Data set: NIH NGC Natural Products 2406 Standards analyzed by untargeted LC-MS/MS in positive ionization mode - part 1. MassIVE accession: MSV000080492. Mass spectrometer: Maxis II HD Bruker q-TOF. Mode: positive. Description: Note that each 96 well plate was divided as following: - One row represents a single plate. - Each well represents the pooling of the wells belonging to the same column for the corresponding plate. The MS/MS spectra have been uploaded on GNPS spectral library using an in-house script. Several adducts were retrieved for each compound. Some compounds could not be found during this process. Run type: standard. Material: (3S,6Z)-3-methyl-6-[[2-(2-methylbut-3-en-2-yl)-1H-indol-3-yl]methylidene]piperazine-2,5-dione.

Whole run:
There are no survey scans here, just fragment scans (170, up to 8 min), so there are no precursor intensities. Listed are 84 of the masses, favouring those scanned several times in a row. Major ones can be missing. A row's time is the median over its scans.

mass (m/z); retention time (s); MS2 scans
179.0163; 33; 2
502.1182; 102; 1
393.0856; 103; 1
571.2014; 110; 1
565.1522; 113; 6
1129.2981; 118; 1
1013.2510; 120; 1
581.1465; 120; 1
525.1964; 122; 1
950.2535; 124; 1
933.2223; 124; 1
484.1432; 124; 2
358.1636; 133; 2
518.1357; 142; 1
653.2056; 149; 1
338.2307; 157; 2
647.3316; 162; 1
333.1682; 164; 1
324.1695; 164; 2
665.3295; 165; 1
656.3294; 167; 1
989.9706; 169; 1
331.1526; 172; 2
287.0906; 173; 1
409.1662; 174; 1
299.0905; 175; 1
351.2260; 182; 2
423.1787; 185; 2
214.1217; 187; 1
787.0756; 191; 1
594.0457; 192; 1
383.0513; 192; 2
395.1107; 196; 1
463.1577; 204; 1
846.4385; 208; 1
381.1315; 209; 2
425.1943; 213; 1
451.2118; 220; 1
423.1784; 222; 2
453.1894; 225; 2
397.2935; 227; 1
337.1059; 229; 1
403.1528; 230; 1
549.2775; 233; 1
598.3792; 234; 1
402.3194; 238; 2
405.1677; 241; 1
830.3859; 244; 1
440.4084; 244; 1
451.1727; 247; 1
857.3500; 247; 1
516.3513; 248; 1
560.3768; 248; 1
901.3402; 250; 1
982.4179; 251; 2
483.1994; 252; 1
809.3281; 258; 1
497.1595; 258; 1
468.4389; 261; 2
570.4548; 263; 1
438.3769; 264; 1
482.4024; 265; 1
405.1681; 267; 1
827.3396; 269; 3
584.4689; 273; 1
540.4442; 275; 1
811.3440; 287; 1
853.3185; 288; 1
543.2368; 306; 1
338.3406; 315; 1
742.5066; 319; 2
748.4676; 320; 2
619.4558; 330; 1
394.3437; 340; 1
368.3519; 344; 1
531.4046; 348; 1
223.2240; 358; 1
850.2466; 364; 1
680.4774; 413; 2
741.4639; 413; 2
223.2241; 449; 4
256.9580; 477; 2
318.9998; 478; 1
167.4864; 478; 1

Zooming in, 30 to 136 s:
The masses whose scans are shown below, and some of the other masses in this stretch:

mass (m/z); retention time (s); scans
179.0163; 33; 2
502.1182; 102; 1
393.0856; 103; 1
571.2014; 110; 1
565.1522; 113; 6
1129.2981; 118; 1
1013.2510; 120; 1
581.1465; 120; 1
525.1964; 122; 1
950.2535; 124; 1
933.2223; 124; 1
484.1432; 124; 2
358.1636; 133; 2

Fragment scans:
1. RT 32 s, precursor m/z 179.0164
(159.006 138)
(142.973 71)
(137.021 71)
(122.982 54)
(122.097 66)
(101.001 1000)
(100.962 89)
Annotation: Best ion formula, uncertain: C4H12NaO2S2+. This scan alone may not settle the call.
Peaks: 101.001 = C2H6NaOS+ loss of C2H6OS

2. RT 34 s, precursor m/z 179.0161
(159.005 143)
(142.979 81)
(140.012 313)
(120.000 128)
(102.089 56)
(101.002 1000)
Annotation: Best ion formula, uncertain: C4H12NaO2S2+. This scan alone may not settle the call.
Peaks: 101.002 = C2H6NaOS+ loss of C2H6OS

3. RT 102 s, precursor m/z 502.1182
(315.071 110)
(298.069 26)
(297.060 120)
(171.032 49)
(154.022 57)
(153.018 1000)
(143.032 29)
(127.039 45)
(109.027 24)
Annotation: [M+NH4]+ of C20H20O14: O=C(OCC1OC(OC(=O)c2cc(O)c(O)c(O)c2)C(O)C(O)C1O)c1cc(O)c(O)c(O)c1, or an isomer much like it. Class: Tannins.
Chance of each structure for C20H20O14 [M+NH4]+: O=C(OCC1OC(OC(=O)c2cc(O)c(O)c(O)c2)C(O)C(O)C1O)c1cc(O)c(O)c(O)c1: 35%; O=C(OCC1OC(O)C(O)C(OC(=O)c2cc(O)c(O)c(O)c2)C1O)c1cc(O)c(O)c(O)c1: 3%; something else: 62%
Peaks: 127.039 = C6H7O3+; 153.018 = C7H5O4+; 297.060 = C13H13O8+; 315.071 = C13H15O9+ loss of C7H9NO5

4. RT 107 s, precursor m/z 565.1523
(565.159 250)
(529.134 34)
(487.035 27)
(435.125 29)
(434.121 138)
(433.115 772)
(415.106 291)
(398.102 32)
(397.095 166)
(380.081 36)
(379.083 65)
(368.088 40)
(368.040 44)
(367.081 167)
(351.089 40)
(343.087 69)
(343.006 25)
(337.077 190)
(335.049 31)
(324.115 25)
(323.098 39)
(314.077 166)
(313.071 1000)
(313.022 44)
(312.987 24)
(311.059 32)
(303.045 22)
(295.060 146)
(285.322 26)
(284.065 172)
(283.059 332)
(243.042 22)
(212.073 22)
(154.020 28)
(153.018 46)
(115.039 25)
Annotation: C26H29O14+; most likely C26H28O14 as [M+H]+. No structure assigned.
Chance of each structure for C26H28O14 [M+H]+: O=c1cc(-c2ccc(O)cc2)oc2c(C3OC(CO)C(O)C(O)C3OC3OCC(O)C(O)C3O)c(O)cc(O)c12: 34%; Isovitexin 2''-O-arabinoside, O=c1cc(-c2ccc(O)cc2)oc2cc(O)c(C3OC(CO)C(O)C(O)C3OC3OCC(O)C(O)C3O)c(O)c12: 13%; something else: 53%
Peaks: 153.018 = C7H5O4+; 283.059 = C16H11O5+; 295.060 = C17H11O5+; 313.071 = C17H13O6+; 337.077 = C12H17O11+; 343.087 = C11H19O12+; 367.081 = C20H15O7+ loss of C6H14O7; 379.083 = C14H19O12+ loss of C12H10O2; 433.115 = C21H21O10+ loss of C5H8O4; 565.159 = C26H29O14+ (precursor)

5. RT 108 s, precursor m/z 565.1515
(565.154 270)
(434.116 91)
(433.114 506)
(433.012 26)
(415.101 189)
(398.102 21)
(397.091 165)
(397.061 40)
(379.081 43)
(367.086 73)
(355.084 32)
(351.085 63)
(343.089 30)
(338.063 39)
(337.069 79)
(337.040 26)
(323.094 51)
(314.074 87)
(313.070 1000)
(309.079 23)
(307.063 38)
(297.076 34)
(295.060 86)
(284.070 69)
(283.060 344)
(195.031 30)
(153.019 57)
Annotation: C26H29O14+; most likely C26H28O14 as [M+H]+. No structure assigned.
Chance of each structure for C26H28O14 [M+H]+: O=c1cc(-c2ccc(O)cc2)oc2c(C3OC(CO)C(O)C(O)C3OC3OCC(O)C(O)C3O)c(O)cc(O)c12: 34%; Isovitexin 2''-O-arabinoside, O=c1cc(-c2ccc(O)cc2)oc2cc(O)c(C3OC(CO)C(O)C(O)C3OC3OCC(O)C(O)C3O)c(O)c12: 13%; something else: 53%
Peaks: 153.019 = C7H5O4+; 283.060 = C16H11O5+; 295.060 = C17H11O5+; 313.070 = C17H13O6+; 337.069 = C19H13O6+; 351.085 = C20H15O6+; 367.086 = C13H19O12+ loss of C13H10O2; 397.091 = C21H17O8+ loss of C5H12O6; 415.101 = C21H19O9+ loss of C5H10O5; 433.114 = C21H21O10+ loss of C5H8O4; 565.154 = C26H29O14+ (precursor)

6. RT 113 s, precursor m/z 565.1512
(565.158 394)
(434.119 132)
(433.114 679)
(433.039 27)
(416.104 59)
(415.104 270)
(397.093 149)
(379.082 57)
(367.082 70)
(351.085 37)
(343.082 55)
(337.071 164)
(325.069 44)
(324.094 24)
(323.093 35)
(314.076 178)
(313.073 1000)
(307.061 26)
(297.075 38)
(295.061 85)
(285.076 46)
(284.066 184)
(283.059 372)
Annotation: C26H29O14+; most likely C26H28O14 as [M+H]+. No structure assigned. Class: Flavonoids.
Chance of each structure for C26H28O14 [M+H]+: Isovitexin 2''-O-arabinoside, O=c1cc(-c2ccc(O)cc2)oc2cc(O)c(C3OC(CO)C(O)C(O)C3OC3OCC(O)C(O)C3O)c(O)c12: 10%; O=c1cc(-c2ccc(O)cc2)oc2c(C3OC(CO)C(O)C(O)C3OC3OCC(O)C(O)C3O)c(O)cc(O)c12: 6%; O=c1cc(-c2ccc(O)cc2)oc2c(C3OC(CO)C(O)C(O)C3OC3OC(CO)C(O)C3O)c(O)cc(O)c12: 4%; something else: 80%
Peaks: 283.059 = C16H11O5+; 285.076 = C16H13O5+; 295.061 = C17H11O5+; 325.069 = C18H13O6+; 337.071 = C19H13O6+; 379.082 = C14H19O12+ loss of C12H10O2; 433.114 = C21H21O10+ loss of C5H8O4; 565.158 = C26H29O14+ (precursor)

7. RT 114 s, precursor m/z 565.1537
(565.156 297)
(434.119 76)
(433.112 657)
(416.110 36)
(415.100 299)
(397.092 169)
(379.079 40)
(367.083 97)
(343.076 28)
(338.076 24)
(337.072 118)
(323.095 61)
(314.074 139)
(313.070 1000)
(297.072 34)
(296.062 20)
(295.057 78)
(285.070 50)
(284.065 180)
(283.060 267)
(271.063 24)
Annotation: C26H29O14+; most likely C26H28O14 as [M+H]+. No structure assigned.
Chance of each structure for C26H28O14 [M+H]+: Isovitexin 2''-O-arabinoside, O=c1cc(-c2ccc(O)cc2)oc2cc(O)c(C3OC(CO)C(O)C(O)C3OC3OCC(O)C(O)C3O)c(O)c12: 10%; O=c1cc(-c2ccc(O)cc2)oc2c(C3OC(CO)C(O)C(O)C3OC3OCC(O)C(O)C3O)c(O)cc(O)c12: 6%; O=c1cc(-c2ccc(O)cc2)oc2c(C3OC(CO)C(O)C(O)C3OC3OC(CO)C(O)C3O)c(O)cc(O)c12: 4%; something else: 80%
Peaks: 283.060 = C16H11O5+; 313.070 = C17H13O6+; 323.095 = C12H19O10+; 337.072 = C19H13O6+; 397.092 = C21H17O8+ loss of C5H12O6; 415.100 = C21H19O9+ loss of C5H10O5; 433.112 = C21H21O10+ loss of C5H8O4; 565.156 = C26H29O14+ (precursor)

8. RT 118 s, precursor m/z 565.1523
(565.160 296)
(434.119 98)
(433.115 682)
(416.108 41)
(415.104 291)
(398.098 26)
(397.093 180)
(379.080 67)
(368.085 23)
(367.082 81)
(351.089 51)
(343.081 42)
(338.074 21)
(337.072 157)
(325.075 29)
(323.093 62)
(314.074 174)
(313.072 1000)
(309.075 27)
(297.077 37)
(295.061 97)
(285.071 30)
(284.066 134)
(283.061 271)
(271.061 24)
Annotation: C26H29O14+; most likely C26H28O14 as [M+H]+. No structure assigned.
Chance of each structure for C26H28O14 [M+H]+: Isovitexin 2''-O-arabinoside, O=c1cc(-c2ccc(O)cc2)oc2cc(O)c(C3OC(CO)C(O)C(O)C3OC3OCC(O)C(O)C3O)c(O)c12: 10%; O=c1cc(-c2ccc(O)cc2)oc2c(C3OC(CO)C(O)C(O)C3OC3OCC(O)C(O)C3O)c(O)cc(O)c12: 6%; O=c1cc(-c2ccc(O)cc2)oc2c(C3OC(CO)C(O)C(O)C3OC3OC(CO)C(O)C3O)c(O)cc(O)c12: 4%; something else: 80%
Peaks: 283.061 = C16H11O5+; 295.061 = C17H11O5+; 313.072 = C17H13O6+; 323.093 = C19H15O5+; 337.072 = C19H13O6+; 343.081 = C18H15O7+; 367.082 = C20H15O7+ loss of C6H14O7; 433.115 = C21H21O10+ loss of C5H8O4; 565.160 = C26H29O14+ (precursor)

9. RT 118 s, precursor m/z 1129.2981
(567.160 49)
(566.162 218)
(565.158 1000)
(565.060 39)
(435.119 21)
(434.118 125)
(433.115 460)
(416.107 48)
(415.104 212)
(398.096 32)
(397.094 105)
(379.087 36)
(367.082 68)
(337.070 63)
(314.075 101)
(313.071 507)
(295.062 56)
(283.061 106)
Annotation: The ion is C52H57O28+.

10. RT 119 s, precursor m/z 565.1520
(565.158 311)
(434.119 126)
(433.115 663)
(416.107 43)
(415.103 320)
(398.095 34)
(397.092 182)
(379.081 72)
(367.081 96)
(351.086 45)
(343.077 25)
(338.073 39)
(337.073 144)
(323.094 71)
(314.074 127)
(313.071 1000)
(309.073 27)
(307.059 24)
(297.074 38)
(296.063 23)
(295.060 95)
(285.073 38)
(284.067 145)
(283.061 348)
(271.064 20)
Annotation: C26H29O14+; most likely C26H28O14 as [M+H]+. No structure assigned. Class: Flavonoids.
Chance of each structure for C26H28O14 [M+H]+: Isovitexin 2''-O-arabinoside, O=c1cc(-c2ccc(O)cc2)oc2cc(O)c(C3OC(CO)C(O)C(O)C3OC3OCC(O)C(O)C3O)c(O)c12: 10%; O=c1cc(-c2ccc(O)cc2)oc2c(C3OC(CO)C(O)C(O)C3OC3OCC(O)C(O)C3O)c(O)cc(O)c12: 6%; O=c1cc(-c2ccc(O)cc2)oc2c(C3OC(CO)C(O)C(O)C3OC3OC(CO)C(O)C3O)c(O)cc(O)c12: 4%; something else: 80%
Peaks: 283.061 = C16H11O5+; 295.060 = C17H11O5+; 313.071 = C17H13O6+; 351.086 = C20H15O6+; 367.081 = C20H15O7+ loss of C6H14O7; 397.092 = C21H17O8+ loss of C5H12O6; 433.115 = C21H21O10+ loss of C5H8O4; 565.158 = C26H29O14+ (precursor)

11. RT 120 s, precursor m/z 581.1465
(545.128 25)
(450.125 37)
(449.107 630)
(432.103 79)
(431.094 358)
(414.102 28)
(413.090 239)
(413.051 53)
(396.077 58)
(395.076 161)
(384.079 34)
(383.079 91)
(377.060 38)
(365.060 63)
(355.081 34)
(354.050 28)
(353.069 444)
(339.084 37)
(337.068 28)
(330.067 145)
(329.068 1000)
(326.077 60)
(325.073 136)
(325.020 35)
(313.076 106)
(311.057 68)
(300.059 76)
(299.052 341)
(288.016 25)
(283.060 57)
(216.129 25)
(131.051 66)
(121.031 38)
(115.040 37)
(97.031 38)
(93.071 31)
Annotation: The ion is C26H29O15+.
Peaks: 131.051 = C9H7O+; 283.060 = C16H11O5+; 299.052 = C16H11O6+; 313.076 = C10H17O11+; 353.069 = C12H17O12+; 413.051 = C13H17O15+ loss of C13H12; 431.094 = C21H19O10+ loss of C5H10O5; 449.107 = C21H21O11+ loss of C5H8O4

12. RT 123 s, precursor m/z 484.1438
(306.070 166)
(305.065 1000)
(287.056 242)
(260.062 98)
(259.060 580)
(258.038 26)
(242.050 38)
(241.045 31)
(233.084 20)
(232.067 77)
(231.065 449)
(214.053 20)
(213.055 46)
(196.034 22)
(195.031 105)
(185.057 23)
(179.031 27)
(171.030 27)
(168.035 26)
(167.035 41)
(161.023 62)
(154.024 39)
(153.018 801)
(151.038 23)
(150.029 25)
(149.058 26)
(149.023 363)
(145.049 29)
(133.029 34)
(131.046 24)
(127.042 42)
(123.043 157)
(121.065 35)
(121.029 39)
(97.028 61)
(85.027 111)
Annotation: Likely O=C1c2c(O)cc(O)cc2OC(c2ccc(O)c(OC3OC(CO)C(O)C(O)C3O)c2)C1O or a close isomer (C21H22O12, [M+NH4]+). Class: Flavonoids.
Peaks: 85.027 = C4H5O2+; 97.028 = C5H5O2+; 123.043 = C7H7O2+; 149.023 = C8H5O3+; 153.018 = C7H5O4+; 161.023 = C9H5O3+; 167.035 = C8H7O4+; 213.055 = C13H9O3+; 231.065 = C13H11O4+; 259.060 = C14H11O5+; 287.056 = C15H11O6+ loss of C6H15NO6; 305.065 = C15H13O7+ loss of C6H13NO5

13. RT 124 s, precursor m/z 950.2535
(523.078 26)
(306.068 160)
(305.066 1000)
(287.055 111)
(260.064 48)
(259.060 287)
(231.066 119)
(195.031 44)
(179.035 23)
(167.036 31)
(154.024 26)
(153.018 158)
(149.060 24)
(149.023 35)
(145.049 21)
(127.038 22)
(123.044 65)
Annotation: Elutes with scan 12, and together they fit one molecule, C21H22O12, as [M+NH4]+ there and [2M+NH4]+ here. That would make the ion C42H48NO24+.
Peaks: 123.044 = C7H7O2+; 153.018 = C7H5O4+; 231.066 = C13H11O4+; 259.060 = C14H11O5+; 287.055 = C15H11O6+; 305.066 = C15H13O7+

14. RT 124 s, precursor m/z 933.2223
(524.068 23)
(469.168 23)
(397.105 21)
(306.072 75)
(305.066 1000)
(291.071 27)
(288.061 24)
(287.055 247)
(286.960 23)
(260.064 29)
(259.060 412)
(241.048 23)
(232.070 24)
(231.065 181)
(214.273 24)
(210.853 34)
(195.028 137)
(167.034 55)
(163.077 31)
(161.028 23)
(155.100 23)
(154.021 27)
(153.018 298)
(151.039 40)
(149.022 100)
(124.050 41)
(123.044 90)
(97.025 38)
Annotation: Elutes with scan 12, and together they fit one molecule, C21H22O12, as [M+NH4]+ there and [2M+H]+ here. So this ion is probably C42H45O24+.
Peaks: 123.044 = C7H7O2+; 149.022 = C8H5O3+; 151.039 = C8H7O3+; 153.018 = C7H5O4+; 167.034 = C8H7O4+; 195.028 = C9H7O5+; 231.065 = C13H11O4+; 259.060 = C14H11O5+; 287.055 = C15H11O6+; 305.066 = C15H13O7+

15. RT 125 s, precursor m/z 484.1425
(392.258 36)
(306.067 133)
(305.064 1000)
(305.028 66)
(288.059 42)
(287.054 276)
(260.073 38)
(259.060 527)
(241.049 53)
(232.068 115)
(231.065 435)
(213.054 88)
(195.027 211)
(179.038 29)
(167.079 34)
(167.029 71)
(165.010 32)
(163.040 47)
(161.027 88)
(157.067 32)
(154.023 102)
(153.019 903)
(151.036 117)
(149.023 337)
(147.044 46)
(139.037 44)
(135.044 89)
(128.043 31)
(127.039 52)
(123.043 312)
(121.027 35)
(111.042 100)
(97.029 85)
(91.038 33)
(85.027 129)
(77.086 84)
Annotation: Likely O=C1c2c(O)cc(O)cc2OC(c2ccc(O)c(OC3OC(CO)C(O)C(O)C3O)c2)C1O or a close isomer (C21H22O12, [M+NH4]+). Class: Flavonoids.
Peaks: 85.027 = C4H5O2+; 97.029 = C5H5O2+; 111.042 = C6H7O2+; 123.043 = C7H7O2+; 127.039 = C6H7O3+; 135.044 = C8H7O2+; 139.037 = C7H7O3+; 147.044 = C9H7O2+; 149.023 = C8H5O3+; 153.019 = C7H5O4+; 163.040 = C9H7O3+; 195.027 = C9H7O5+; 213.054 = C13H9O3+; 231.065 = C13H11O4+; 241.049 = C14H9O4+; 259.060 = C14H11O5+; 287.054 = C15H11O6+ loss of C6H15NO6; 305.028 = C14H9O8+ loss of C7H17NO4; 305.064 = C15H13O7+ loss of C6H13NO5

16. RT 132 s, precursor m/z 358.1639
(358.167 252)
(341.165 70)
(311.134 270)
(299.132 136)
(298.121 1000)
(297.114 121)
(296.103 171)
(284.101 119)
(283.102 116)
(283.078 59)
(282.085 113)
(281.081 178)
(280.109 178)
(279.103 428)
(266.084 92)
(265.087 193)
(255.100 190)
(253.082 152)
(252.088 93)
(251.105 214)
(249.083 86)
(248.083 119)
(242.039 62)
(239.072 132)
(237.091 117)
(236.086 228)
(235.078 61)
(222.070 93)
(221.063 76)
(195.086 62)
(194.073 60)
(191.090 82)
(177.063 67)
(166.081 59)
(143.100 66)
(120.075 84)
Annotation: The ion is C20H24NO5+. Class: Aporphines.
Peaks: 191.090 = C8H15O5+ loss of C12H9N; 237.091 = C16H13O2+ loss of C4H11NO3; 251.105 = C17H15O2+ loss of C3H9NO3; 252.088 = C12H14NO5+ loss of C8H10; 255.100 = C16H15O3+ loss of C4H9NO2; 265.087 = C17H13O3+; 279.103 = C18H15O3+; 281.081 = C17H13O4+; 297.114 = C18H17O4+ loss of C2H7NO; 358.167 = C20H24NO5+ (precursor)

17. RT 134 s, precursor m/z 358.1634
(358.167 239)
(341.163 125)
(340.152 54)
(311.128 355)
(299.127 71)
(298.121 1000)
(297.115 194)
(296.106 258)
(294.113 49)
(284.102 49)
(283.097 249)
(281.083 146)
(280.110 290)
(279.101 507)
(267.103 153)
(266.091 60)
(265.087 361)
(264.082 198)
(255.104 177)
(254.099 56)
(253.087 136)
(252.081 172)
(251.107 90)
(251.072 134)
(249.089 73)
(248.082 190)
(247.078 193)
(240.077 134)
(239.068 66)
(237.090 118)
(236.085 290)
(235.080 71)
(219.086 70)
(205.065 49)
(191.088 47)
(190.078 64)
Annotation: The ion is C20H24NO5+.
Peaks: 239.068 = C15H11O3+ loss of C5H13NO2; 249.089 = C17H13O2+; 251.107 = C17H15O2+ loss of C3H9NO3; 253.087 = C16H13O3+ loss of C4H11NO2; 254.099 = C19H12N+; 265.087 = C17H13O3+; 267.103 = C17H15O3+ loss of C3H9NO2; 279.101 = C18H15O3+; 281.083 = C17H13O4+; 283.097 = C17H15O4+ loss of C3H9NO; 294.113 = C18H16NO3+; 297.115 = C18H17O4+ loss of C2H7NO; 311.128 = C19H19O4+ loss of CH5NO; 340.152 = C20H22NO4+ loss of H2O; 358.167 = C20H24NO5+ (precursor)

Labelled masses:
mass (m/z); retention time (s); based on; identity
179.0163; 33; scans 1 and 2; tentatively C4H12NaO2S2+
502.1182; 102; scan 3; O=C(OCC1OC(OC(=O)c2cc(O)c(O)c(O)c2)C(O)C(O)C1O)c1cc(O)c(O)c(O)c1 or an isomer, C20H20O14 [M+NH4]+
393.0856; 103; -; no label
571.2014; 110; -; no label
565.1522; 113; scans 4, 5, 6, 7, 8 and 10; probably C26H28O14 [M+H]+
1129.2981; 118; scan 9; probably C52H57O28+
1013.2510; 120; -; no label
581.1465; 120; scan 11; C26H29O15+
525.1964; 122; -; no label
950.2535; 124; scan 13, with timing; probably [2M+NH4]+ of the molecule that gives 484.1432 (C21H22O12)
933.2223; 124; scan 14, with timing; probably [2M+H]+ of the molecule that gives 484.1432 (C21H22O12)
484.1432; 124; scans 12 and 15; likely O=C1c2c(O)cc(O)cc2OC(c2ccc(O)c(OC3OC(CO)C(O)C(O)C3O)c2)C1O or an isomer, C21H22O12 [M+NH4]+
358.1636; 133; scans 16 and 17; C20H24NO5+

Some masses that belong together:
- At 124 s, 3 masses probably come from one molecule, likely O=C1c2c(O)cc(O)cc2OC(c2ccc(O)c(OC3OC(CO)C(O)C(O)C3O)c2)C1O or an isomer (C21H22O12): 484.1432 [M+NH4]+, 933.2223 [2M+H]+ and 950.2535 [2M+NH4]+.